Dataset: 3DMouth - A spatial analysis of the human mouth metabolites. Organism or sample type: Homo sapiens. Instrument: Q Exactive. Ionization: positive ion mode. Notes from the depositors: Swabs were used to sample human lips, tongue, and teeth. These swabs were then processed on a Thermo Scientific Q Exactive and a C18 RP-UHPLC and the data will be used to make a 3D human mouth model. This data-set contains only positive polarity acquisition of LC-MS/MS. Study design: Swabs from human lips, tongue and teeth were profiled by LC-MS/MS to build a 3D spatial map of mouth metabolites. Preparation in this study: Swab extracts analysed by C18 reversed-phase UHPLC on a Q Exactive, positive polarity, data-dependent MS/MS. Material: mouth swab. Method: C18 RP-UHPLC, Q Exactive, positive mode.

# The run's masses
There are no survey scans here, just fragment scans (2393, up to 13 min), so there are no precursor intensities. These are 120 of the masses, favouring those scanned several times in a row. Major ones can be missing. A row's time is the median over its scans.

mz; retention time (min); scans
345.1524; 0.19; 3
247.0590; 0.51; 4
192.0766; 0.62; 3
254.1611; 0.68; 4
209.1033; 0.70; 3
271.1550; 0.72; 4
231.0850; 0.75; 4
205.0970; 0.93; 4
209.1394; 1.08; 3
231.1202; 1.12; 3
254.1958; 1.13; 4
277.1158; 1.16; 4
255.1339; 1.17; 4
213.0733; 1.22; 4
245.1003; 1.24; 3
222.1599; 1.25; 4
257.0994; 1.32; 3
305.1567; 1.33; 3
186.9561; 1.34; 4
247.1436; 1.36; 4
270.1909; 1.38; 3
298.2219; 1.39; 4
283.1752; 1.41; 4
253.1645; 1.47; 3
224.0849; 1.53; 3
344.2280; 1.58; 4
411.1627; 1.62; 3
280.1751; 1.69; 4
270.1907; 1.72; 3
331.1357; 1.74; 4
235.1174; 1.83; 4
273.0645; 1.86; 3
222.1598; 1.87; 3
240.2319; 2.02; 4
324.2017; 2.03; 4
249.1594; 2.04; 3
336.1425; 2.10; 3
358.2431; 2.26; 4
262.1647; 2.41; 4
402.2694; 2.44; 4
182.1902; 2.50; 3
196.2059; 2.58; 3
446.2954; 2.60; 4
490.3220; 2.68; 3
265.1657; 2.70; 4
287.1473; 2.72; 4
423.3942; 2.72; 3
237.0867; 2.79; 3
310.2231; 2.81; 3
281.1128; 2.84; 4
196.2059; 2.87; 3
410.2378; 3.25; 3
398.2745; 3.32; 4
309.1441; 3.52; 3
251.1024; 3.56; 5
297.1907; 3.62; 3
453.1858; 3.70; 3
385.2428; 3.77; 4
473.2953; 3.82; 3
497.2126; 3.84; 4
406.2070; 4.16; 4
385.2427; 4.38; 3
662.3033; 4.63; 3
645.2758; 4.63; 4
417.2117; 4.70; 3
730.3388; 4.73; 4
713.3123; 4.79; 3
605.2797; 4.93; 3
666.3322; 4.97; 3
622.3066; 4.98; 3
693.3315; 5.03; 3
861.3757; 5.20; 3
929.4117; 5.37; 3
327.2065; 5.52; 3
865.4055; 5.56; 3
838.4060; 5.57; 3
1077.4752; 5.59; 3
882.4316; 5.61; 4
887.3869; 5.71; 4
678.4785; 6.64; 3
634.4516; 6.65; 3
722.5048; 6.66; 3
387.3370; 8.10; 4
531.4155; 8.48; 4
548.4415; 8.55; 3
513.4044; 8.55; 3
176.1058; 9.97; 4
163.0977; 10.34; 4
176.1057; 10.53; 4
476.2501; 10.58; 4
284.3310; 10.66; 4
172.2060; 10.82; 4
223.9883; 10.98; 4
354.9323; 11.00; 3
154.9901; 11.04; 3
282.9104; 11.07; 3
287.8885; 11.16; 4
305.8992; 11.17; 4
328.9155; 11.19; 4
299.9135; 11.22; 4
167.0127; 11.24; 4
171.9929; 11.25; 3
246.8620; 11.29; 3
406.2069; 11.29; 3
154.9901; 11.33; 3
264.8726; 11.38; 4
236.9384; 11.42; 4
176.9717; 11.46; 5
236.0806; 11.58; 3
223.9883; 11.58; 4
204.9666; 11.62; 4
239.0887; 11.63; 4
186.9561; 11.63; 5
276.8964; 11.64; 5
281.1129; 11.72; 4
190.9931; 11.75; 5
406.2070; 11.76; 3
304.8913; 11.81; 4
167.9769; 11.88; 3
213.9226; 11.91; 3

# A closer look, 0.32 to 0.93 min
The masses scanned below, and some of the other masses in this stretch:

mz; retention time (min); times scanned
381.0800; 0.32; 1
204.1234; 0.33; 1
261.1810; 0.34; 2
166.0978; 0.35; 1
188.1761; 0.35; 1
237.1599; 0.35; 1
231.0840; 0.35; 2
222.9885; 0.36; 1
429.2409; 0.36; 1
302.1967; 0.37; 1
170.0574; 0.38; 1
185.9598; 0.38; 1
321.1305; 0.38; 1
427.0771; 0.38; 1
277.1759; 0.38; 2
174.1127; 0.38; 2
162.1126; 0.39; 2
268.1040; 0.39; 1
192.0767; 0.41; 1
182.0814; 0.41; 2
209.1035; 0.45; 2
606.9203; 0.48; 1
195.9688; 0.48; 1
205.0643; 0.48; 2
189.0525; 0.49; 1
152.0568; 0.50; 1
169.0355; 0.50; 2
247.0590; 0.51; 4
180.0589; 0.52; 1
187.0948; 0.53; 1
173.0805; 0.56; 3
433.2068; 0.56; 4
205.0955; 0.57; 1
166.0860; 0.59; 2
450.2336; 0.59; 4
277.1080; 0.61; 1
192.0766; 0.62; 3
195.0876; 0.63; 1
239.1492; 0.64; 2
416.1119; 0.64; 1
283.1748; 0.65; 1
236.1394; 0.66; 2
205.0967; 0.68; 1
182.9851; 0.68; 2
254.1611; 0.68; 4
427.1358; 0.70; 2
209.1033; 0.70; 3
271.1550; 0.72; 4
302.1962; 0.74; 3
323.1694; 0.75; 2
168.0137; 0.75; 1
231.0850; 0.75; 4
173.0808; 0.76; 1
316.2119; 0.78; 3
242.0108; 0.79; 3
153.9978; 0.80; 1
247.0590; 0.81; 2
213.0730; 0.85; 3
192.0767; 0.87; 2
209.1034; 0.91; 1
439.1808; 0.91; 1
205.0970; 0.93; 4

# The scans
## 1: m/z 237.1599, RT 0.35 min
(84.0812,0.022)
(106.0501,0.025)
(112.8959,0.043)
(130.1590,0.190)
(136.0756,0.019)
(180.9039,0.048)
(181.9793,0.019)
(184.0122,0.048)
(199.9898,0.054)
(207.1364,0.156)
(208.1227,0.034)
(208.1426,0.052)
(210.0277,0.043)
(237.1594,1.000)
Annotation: Low-mass fragments fit 84.0812 C5H10N+.

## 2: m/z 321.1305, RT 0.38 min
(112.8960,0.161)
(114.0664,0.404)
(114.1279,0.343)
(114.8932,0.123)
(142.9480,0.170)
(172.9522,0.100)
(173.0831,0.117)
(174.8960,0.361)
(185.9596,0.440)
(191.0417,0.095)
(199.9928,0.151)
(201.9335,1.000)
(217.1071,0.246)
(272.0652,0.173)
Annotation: Low-mass fragments fit 114.1279 C7H16N+.

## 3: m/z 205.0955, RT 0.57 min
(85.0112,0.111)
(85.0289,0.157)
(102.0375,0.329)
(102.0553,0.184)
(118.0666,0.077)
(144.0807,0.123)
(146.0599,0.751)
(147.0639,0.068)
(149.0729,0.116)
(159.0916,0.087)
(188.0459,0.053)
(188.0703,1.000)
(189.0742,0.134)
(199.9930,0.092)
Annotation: Likely Tryptophan, NC(Cc1c[nH]c2ccccc12)C(=O)O (C11H12N2O2, [M+H]+). Class: Indoles and derivatives.
Fragment ions: m/z 188.0703 C11H10NO2+ loss of NH3 | m/z 159.0916 C10H11N2+ tryptophan immonium | m/z 146.0599 C9H8NO+ loss of C2H5NO | m/z 144.0807 C10H10N+ loss of CH3NO2 | m/z 118.0666 C8H8N+ loss of C3H5NO2 | m/z 102.0553 C4H8NO2+ loss of C7H5N | m/z 85.0289 C4H5O2+ loss of C7H8N2
Candidates for C11H12N2O2 [M+H]+, with the chance of each: Tryptophan, NC(Cc1c[nH]c2ccccc12)C(=O)O 0.80 | not listed 0.20

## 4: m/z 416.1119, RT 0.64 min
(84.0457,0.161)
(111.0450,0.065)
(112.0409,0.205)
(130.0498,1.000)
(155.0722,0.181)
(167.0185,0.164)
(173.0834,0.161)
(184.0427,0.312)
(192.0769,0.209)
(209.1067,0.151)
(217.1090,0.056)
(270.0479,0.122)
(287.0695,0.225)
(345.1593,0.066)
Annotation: Tentatively Glut-bsq conjugate, NC(CCC(=O)NC(CSc1cc(O)ccc1O)C(=O)NCC(=O)O)C(=O)O or a related isomer (C16H21N3O8S, [M+H]+).
Fragment ions: m/z 287.0695 C11H15N2O5S+ loss of C5H7NO3 | m/z 217.1090 C10H17O5+ loss of C6H5N3O3S | m/z 209.1067 C14H13N2+ | m/z 192.0769 C9H10N3O2+ | m/z 184.0427 C8H10NO2S+ | m/z 167.0185 C4H7O7+ | m/z 130.0498 C5H8NO3+ | m/z 112.0409 C5H6NO2+ | m/z 111.0450 C6H7O2+ | m/z 84.0457 C4H6NO+

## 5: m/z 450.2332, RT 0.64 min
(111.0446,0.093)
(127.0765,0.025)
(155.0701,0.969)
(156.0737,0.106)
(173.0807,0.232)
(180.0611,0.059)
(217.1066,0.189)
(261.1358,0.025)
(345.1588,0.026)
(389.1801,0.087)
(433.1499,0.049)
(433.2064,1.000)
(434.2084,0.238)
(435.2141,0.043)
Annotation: Likely 1,4,7,14,17,20-hexaoxacyclohexacosane-8,13,21,26-tetrone, O=C1CCCCC(=O)OCCOCCOC(=O)CCCCC(=O)OCCOCCO1 (C20H32O10, [M+NH4]+). Class: Carboxylic acids and derivatives.
Fragment ions: m/z 433.2064 C20H33O10+ loss of NH3 | m/z 389.1801 C18H29O9+ loss of C2H7NO | m/z 217.1066 C10H17O5+ | m/z 111.0446 C6H7O2+
Candidates for C20H32O10 [M+NH4]+, with the chance of each: 1,4,7,14,17,20-hexaoxacyclohexacosane-8,13,21,26-tetrone, O=C1CCCCC(=O)OCCOCCOC(=O)CCCCC(=O)OCCOCCO1 0.74 | not listed 0.26

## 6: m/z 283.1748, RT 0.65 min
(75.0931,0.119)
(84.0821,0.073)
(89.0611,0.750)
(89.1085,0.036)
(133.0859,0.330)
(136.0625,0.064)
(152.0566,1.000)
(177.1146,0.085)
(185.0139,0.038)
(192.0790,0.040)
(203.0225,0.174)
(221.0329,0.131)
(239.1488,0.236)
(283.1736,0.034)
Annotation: Best ion formula, uncertain: C12H27O7+. A better scan would help confirm this. Some main peaks are unassigned, so the spectrum may be mixed.

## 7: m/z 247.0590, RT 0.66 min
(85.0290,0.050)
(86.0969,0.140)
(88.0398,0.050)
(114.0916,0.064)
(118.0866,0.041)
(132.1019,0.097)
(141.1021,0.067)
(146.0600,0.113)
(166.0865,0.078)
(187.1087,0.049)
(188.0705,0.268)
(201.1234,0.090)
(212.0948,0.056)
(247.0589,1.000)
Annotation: Best ion formula, uncertain: C9H12KN4O2+. Another ion of the same compound would help confirm this.

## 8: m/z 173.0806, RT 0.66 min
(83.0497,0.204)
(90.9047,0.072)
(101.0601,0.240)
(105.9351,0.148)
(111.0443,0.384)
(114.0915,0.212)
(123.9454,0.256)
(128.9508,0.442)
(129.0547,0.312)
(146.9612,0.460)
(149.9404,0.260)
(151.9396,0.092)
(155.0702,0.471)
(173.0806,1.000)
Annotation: The ion is C8H13O4+. May be an in-source fragment.

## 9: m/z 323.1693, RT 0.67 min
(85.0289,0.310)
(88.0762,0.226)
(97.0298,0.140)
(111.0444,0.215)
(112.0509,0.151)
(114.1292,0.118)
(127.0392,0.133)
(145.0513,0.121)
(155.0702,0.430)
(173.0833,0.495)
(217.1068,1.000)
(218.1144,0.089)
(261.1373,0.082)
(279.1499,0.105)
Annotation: Tentatively bis[2-(2-hydroxyethoxy)ethyl] hexanedioate, O=C(CCCCC(=O)OCCOCCO)OCCOCCO (C14H26O8, [M+H]+).
Fragment ions: m/z 217.1068 C10H17O5+ loss of C4H10O3 | m/z 127.0392 C6H7O3+ | m/z 111.0444 C6H7O2+ | m/z 97.0298 C5H5O2+ | m/z 85.0289 C4H5O2+
Candidates for C14H26O8 [M+H]+, with the chance of each: bis[2-(2-hydroxyethoxy)ethyl] hexanedioate, O=C(CCCCC(=O)OCCOCCO)OCCOCCO 0.53 | not listed 0.47

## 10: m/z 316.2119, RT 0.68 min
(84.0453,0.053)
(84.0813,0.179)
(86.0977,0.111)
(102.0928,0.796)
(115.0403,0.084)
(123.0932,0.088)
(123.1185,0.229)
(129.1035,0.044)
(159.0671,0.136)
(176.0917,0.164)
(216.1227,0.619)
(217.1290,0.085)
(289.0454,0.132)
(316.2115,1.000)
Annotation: C16H30NO5+; most likely C16H29NO5 as [M+H]+. No structure assigned.
Fragment ions: m/z 316.2115 C16H30NO5+ (precursor) | m/z 216.1227 C10H18NO4+ loss of C6H12O | m/z 176.0917 C7H14NO4+ loss of C9H16O | m/z 123.1185 C9H15+ loss of C7H15NO5 | m/z 115.0403 C5H7O3+ | m/z 102.0928 C5H12NO+ | m/z 86.0977 C5H12N+ | m/z 84.0813 C5H10N+ | m/z 84.0453 C4H6NO+
Candidates for C16H29NO5 [M+H]+, with the chance of each: COC(=O)CCC(=O)OCCN1C(C)(C)CC(O)CC1(C)C 0.38 | C=C(CC(=O)OC)OOCCN1C(C)(C)CC(O)CC1(C)C 0.23 | not listed 0.39

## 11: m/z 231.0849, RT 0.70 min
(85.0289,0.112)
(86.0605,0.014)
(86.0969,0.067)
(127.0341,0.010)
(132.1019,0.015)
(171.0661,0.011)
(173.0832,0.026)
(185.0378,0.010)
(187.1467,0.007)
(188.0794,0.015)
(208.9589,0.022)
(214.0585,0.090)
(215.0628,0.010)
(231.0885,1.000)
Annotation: Tentative formulas, best first: C9H12N4NaO2+ 0.45. Neutral losses: NH3 to 214.0585, HNCO to 188.0794. Low-mass fragments fit 86.0605 C4H8NO+, 85.0289 C4H5O2+.

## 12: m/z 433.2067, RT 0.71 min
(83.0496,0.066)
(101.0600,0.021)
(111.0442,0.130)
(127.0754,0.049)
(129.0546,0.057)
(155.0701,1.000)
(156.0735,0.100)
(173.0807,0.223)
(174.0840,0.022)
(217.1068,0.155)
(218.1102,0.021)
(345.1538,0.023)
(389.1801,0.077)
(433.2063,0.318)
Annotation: Tentatively 1,4,7,14,17,20-hexaoxacyclohexacosane-8,13,21,26-tetrone, O=C1CCCCC(=O)OCCOCCOC(=O)CCCCC(=O)OCCOCCO1 (C20H32O10, [M+H]+). Class: Carboxylic acids and derivatives.
Fragment ions: m/z 433.2063 C20H33O10+ (precursor) | m/z 389.1801 C18H29O9+ loss of C2H4O | m/z 217.1068 C10H17O5+ | m/z 129.0546 C6H9O3+ | m/z 127.0754 C7H11O2+ | m/z 111.0442 C6H7O2+ | m/z 83.0496 C5H7O+
Candidates for C20H32O10 [M+H]+, with the chance of each: 1,4,7,14,17,20-hexaoxacyclohexacosane-8,13,21,26-tetrone, O=C1CCCCC(=O)OCCOCCOC(=O)CCCCC(=O)OCCOCCO1 0.67 | not listed 0.33

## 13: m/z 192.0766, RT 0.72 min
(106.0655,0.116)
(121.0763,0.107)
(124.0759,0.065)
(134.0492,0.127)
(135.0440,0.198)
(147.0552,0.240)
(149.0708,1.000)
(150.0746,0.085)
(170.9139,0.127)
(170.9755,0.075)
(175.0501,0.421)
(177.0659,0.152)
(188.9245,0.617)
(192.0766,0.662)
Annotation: C9H10N3O2+; most likely C9H9N3O2 as [M+H]+. No structure assigned.
Fragment ions: m/z 192.0766 C9H10N3O2+ (precursor) | m/z 175.0501 C9H7N2O2+ loss of NH3 | m/z 149.0708 C8H9N2O+ loss of HNCO | m/z 147.0552 C8H7N2O+ loss of CH3NO | m/z 135.0440 C8H7O2+ loss of CH3N3 | m/z 124.0759 C7H10NO+ loss of C2N2O | m/z 121.0763 C7H9N2+ loss of C2HNO2 | m/z 106.0655 C7H8N+ loss of C2H2N2O2

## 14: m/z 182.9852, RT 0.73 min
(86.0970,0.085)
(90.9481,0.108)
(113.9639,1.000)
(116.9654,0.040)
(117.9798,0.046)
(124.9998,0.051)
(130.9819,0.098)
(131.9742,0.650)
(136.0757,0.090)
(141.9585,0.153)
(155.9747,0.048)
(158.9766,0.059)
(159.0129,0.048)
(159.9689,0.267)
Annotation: Likely inorganic or metal-containing ion.

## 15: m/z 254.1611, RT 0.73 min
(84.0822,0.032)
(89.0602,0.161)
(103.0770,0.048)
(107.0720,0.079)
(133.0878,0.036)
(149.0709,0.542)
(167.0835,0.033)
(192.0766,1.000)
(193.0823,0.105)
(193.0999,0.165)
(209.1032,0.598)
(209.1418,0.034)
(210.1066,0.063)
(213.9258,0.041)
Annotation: Neutral losses: C2H7N to 209.1032. Low-mass fragments fit 89.0602 C4H9O2+.

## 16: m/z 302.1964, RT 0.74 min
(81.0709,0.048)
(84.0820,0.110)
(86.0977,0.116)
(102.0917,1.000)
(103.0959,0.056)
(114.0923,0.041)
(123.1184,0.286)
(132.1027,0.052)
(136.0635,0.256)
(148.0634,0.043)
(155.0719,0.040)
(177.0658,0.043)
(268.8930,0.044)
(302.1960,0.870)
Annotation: Tentatively CC1(C)CC(OC(=O)CCC(=O)O)CC(C)(C)N1CCO (C15H27NO5, [M+H]+).
Fragment ions: m/z 302.1960 C15H28NO5+ (precursor) | m/z 132.1027 C6H14NO2+ loss of C9H14O3 | m/z 123.1184 C9H15+ loss of C6H13NO5 | m/z 114.0923 C6H12NO+ loss of C9H16O4 | m/z 102.0917 C5H12NO+ | m/z 86.0977 C5H12N+ | m/z 84.0820 C5H10N+ | m/z 81.0709 C6H9+
Candidates for C15H27NO5 [M+H]+, with the chance of each: CC1(C)CC(OC(=O)CCC(=O)O)CC(C)(C)N1CCO 0.61 | CC1(C)CC(O)CC(C)(C)N1CCOC(=O)CCC(=O)O 0.05 | CCON1C(C)(C)CC(OC(=O)CCC(=O)O)CC1(C)C 0.04 | CC(O)N1C(C)(C)CC(OC(=O)CCC(=O)O)CC1(C)C 0.03 | not listed 0.27

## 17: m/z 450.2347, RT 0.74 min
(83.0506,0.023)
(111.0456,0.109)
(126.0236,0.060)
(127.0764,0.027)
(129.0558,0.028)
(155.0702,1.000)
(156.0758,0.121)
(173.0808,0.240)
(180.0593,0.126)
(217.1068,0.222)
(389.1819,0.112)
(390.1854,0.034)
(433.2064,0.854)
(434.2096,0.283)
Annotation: Likely 1,4,7,14,17,20-hexaoxacyclohexacosane-8,13,21,26-tetrone, O=C1CCCCC(=O)OCCOCCOC(=O)CCCCC(=O)OCCOCCO1 (C20H32O10, [M+NH4]+). Class: Carboxylic acids and derivatives.
Fragment ions: m/z 433.2064 C20H33O10+ loss of NH3 | m/z 389.1819 C18H29O9+ loss of C2H7NO | m/z 217.1068 C10H17O5+ | m/z 111.0456 C6H7O2+
Candidates for C20H32O10 [M+NH4]+, with the chance of each: 1,4,7,14,17,20-hexaoxacyclohexacosane-8,13,21,26-tetrone, O=C1CCCCC(=O)OCCOCCOC(=O)CCCCC(=O)OCCOCCO1 0.73 | not listed 0.27

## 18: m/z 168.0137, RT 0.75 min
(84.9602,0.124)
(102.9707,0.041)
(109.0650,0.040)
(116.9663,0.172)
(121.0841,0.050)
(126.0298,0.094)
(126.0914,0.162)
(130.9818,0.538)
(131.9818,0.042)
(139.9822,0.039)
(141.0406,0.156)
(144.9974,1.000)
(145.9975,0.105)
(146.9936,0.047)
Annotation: Likely inorganic or metal-containing ion. A better scan would help confirm this.

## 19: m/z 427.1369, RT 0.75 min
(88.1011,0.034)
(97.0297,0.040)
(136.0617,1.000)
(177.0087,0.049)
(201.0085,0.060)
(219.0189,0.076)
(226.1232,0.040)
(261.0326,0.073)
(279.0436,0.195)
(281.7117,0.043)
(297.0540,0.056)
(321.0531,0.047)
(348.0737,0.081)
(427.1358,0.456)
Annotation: The ion is C18H28KO9+. Another ion of the same compound would help confirm this. Some main peaks are unassigned, so the spectrum may be mixed.

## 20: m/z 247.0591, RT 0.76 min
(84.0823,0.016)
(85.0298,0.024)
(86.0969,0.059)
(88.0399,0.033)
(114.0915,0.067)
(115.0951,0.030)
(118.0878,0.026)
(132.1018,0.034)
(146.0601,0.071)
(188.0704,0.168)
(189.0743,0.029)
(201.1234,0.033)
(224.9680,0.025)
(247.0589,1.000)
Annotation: The ion is C9H12KN4O2+. Another ion of the same compound would help confirm this.

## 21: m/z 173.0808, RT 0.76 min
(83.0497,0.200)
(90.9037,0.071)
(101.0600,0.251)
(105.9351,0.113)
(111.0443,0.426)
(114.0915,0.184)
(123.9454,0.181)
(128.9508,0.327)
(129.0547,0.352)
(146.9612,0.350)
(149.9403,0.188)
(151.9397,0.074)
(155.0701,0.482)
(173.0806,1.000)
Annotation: The ion is C8H13O4+. May be an in-source fragment.

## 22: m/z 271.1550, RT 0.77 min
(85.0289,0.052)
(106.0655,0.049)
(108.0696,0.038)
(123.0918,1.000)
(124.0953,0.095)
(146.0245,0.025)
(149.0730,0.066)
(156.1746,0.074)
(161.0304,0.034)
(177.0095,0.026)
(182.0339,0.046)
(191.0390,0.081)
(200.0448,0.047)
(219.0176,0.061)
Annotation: Best ion formula, uncertain: C15H19N4O+.
Fragment ions: m/z 123.0918 C7H11N2+ loss of C8H8N2O | m/z 106.0655 C7H8N+ loss of C8H11N3O
Candidates for C15H18N4O [M+H]+, with the chance of each: 1,3-bis(5-amino-2-methylphenyl)urea, Cc1ccc(N)cc1NC(=O)Nc1cc(N)ccc1C 0.16 | 1,3-bis(3-amino-4-methylphenyl)urea, Cc1ccc(NC(=O)Nc2ccc(C)c(N)c2)cc1N 0.06 | not listed 0.78

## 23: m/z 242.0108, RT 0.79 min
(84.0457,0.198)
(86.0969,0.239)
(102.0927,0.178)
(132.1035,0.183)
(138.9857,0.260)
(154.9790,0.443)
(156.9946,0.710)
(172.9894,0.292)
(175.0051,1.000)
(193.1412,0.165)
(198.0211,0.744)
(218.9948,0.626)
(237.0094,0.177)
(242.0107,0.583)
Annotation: Reads as iron adduct ion (FeC8H12NO4+).

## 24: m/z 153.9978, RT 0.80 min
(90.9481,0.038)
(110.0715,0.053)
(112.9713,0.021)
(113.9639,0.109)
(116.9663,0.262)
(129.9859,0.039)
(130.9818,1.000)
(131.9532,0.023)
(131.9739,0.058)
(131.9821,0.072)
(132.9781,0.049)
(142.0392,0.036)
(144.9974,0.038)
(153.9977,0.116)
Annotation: Likely inorganic or metal-containing ion.

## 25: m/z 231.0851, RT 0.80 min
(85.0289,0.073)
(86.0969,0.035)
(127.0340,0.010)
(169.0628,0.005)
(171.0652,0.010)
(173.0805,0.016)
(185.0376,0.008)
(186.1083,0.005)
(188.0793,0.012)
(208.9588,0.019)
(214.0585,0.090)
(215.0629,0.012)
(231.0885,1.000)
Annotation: Tentative formulas, best first: C9H12N4NaO2+ 0.35. Neutral losses: NH3 to 214.0585, HNCO to 188.0793, C2H4O2 to 171.0652, C6H10O4 to 85.0289. Low-mass fragments fit 85.0289 C4H5O2+.

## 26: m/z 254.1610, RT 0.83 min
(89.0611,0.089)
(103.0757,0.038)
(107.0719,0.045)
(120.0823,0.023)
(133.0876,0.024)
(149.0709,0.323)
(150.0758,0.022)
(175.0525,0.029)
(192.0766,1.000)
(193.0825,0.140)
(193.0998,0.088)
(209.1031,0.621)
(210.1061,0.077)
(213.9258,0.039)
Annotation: Neutral losses: C2H7N to 209.1031. Low-mass fragments fit 89.0611 C4H9O2+.

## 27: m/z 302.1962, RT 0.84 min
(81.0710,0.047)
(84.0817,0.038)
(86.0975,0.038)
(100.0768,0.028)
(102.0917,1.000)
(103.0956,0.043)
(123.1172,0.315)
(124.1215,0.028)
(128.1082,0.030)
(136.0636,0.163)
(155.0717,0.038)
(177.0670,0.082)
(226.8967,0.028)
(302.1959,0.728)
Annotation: Tentatively CC1(C)CC(OC(=O)CCC(=O)O)CC(C)(C)N1CCO (C15H27NO5, [M+H]+).
Fragment ions: m/z 302.1959 C15H28NO5+ (precursor) | m/z 123.1172 C9H15+ loss of C6H13NO5 | m/z 102.0917 C5H12NO+ | m/z 81.0710 C6H9+
Candidates for C15H27NO5 [M+H]+, with the chance of each: CC1(C)CC(OC(=O)CCC(=O)O)CC(C)(C)N1CCO 0.63 | CC1(C)CC(O)CC(C)(C)N1CCOC(=O)CCC(=O)O 0.05 | CCON1C(C)(C)CC(OC(=O)CCC(=O)O)CC1(C)C 0.04 | CC(O)N1C(C)(C)CC(OC(=O)CCC(=O)O)CC1(C)C 0.03 | not listed 0.25

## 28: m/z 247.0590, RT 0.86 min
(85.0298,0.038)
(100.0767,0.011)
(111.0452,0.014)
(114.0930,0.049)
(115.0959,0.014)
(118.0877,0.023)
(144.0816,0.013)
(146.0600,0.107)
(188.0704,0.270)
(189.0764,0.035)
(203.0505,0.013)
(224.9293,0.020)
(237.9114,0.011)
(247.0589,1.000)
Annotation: Best ion formula, uncertain: C9H12KN4O2+. Another ion of the same compound would help confirm this.

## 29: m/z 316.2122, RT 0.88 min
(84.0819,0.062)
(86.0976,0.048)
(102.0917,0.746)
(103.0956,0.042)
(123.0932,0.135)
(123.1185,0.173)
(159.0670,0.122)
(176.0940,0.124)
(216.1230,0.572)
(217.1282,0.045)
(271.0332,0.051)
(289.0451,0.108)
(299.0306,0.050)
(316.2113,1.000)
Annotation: Tentatively COC(=O)CCC(=O)OCCN1C(C)(C)CC(O)CC1(C)C (C16H29NO5, [M+H]+).
Fragment ions: m/z 316.2113 C16H30NO5+ (precursor) | m/z 216.1230 C10H18NO4+ loss of C6H12O | m/z 159.0670 C7H11O4+ loss of C9H19NO | m/z 123.1185 C9H15+ loss of C7H15NO5 | m/z 102.0917 C5H12NO+ | m/z 86.0976 C5H12N+ | m/z 84.0819 C5H10N+
Candidates for C16H29NO5 [M+H]+, with the chance of each: COC(=O)CCC(=O)OCCN1C(C)(C)CC(O)CC1(C)C 0.53 | C=C(CC(=O)OC)OOCCN1C(C)(C)CC(O)CC1(C)C 0.13 | not listed 0.34

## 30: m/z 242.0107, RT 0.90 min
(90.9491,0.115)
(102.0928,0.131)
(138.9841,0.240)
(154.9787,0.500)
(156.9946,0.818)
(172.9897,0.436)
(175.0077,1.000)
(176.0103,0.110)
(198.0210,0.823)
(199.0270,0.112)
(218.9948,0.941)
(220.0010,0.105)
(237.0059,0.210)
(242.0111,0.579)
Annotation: Reads as iron adduct ion (FeC8H12NO4+).

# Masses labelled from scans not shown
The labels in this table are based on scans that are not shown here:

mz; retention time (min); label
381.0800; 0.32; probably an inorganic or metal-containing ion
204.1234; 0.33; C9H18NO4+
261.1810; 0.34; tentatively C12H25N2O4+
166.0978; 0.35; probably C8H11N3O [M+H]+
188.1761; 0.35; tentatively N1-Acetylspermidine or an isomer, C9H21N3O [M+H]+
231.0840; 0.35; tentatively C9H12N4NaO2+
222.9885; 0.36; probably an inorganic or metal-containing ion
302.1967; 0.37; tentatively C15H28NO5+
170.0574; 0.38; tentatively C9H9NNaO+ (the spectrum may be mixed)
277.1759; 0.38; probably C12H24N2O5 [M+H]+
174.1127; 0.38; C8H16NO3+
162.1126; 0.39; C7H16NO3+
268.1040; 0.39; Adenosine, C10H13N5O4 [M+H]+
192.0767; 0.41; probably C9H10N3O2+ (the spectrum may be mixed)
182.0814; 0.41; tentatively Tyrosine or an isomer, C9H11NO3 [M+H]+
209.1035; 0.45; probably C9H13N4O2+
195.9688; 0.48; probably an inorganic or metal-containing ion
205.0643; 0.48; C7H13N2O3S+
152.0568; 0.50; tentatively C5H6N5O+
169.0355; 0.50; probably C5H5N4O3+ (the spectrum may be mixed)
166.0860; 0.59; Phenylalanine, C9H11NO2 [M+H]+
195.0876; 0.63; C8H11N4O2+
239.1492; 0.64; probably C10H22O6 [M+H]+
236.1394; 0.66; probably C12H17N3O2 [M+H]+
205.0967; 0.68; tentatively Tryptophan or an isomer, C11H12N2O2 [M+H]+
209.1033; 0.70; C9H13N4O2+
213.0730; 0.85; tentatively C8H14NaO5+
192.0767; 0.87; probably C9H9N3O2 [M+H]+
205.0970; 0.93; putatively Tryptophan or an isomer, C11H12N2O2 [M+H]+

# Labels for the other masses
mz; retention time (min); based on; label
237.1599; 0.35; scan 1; not assigned
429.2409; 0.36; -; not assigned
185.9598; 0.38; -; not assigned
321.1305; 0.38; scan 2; not assigned
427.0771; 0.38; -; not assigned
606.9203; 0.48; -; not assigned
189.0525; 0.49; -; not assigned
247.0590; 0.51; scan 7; tentatively C9H12KN4O2+
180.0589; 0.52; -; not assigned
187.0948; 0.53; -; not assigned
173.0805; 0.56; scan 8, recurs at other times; probably C8H13O4+ (perhaps background, or a peak's tail)
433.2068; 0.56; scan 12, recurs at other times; tentatively 1,4,7,14,17,20-hexaoxacyclohexacosane-8,13,21,26-tetrone, C20H32O10 [M+H]+, usually a lab contaminant (perhaps background, or a peak's tail)
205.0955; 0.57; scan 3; likely Tryptophan, C11H12N2O2 [M+H]+
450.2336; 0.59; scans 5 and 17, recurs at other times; likely 1,4,7,14,17,20-hexaoxacyclohexacosane-8,13,21,26-tetrone, C20H32O10 [M+NH4]+, usually a lab contaminant (perhaps background, or a peak's tail)
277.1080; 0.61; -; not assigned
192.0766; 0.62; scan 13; probably C9H9N3O2 [M+H]+
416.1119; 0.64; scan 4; tentatively Glut-bsq conjugate or an isomer, C16H21N3O8S [M+H]+
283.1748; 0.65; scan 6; tentatively C12H27O7+ (the spectrum may be mixed)
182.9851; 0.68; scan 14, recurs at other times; probably an inorganic or metal-containing ion (perhaps background, or a peak's tail)
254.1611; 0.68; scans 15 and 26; not assigned
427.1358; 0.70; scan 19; probably C18H28KO9+ (the spectrum may be mixed)
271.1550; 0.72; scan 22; tentatively C15H19N4O+
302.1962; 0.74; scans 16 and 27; tentatively CC1(C)CC(OC(=O)CCC(=O)O)CC(C)(C)N1CCO, C15H27NO5 [M+H]+, usually a lab contaminant
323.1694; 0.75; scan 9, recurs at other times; tentatively bis[2-(2-hydroxyethoxy)ethyl] hexanedioate, C14H26O8 [M+H]+, usually a lab contaminant (perhaps background, or a peak's tail)
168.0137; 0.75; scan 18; probably an inorganic or metal-containing ion
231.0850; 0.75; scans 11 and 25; not assigned
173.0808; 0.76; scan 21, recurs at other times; probably C8H13O4+ (perhaps background, or a peak's tail)
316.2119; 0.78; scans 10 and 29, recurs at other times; tentatively COC(=O)CCC(=O)OCCN1C(C)(C)CC(O)CC1(C)C, C16H29NO5 [M+H]+, usually a lab contaminant (perhaps background, or a peak's tail)
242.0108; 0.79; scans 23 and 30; probably an iron adduct ion
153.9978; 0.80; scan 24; probably an inorganic or metal-containing ion
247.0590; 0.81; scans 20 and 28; probably C9H12KN4O2+
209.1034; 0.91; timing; probably [M+NH4]+ of the molecule that gives 192.0767 (C9H9N3O2)
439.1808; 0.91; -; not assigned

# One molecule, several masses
- At 0.87 min, 2 masses probably come from one molecule, C9H9N3O2: 192.0767 [M+H]+ and 209.1034 [M+NH4]+.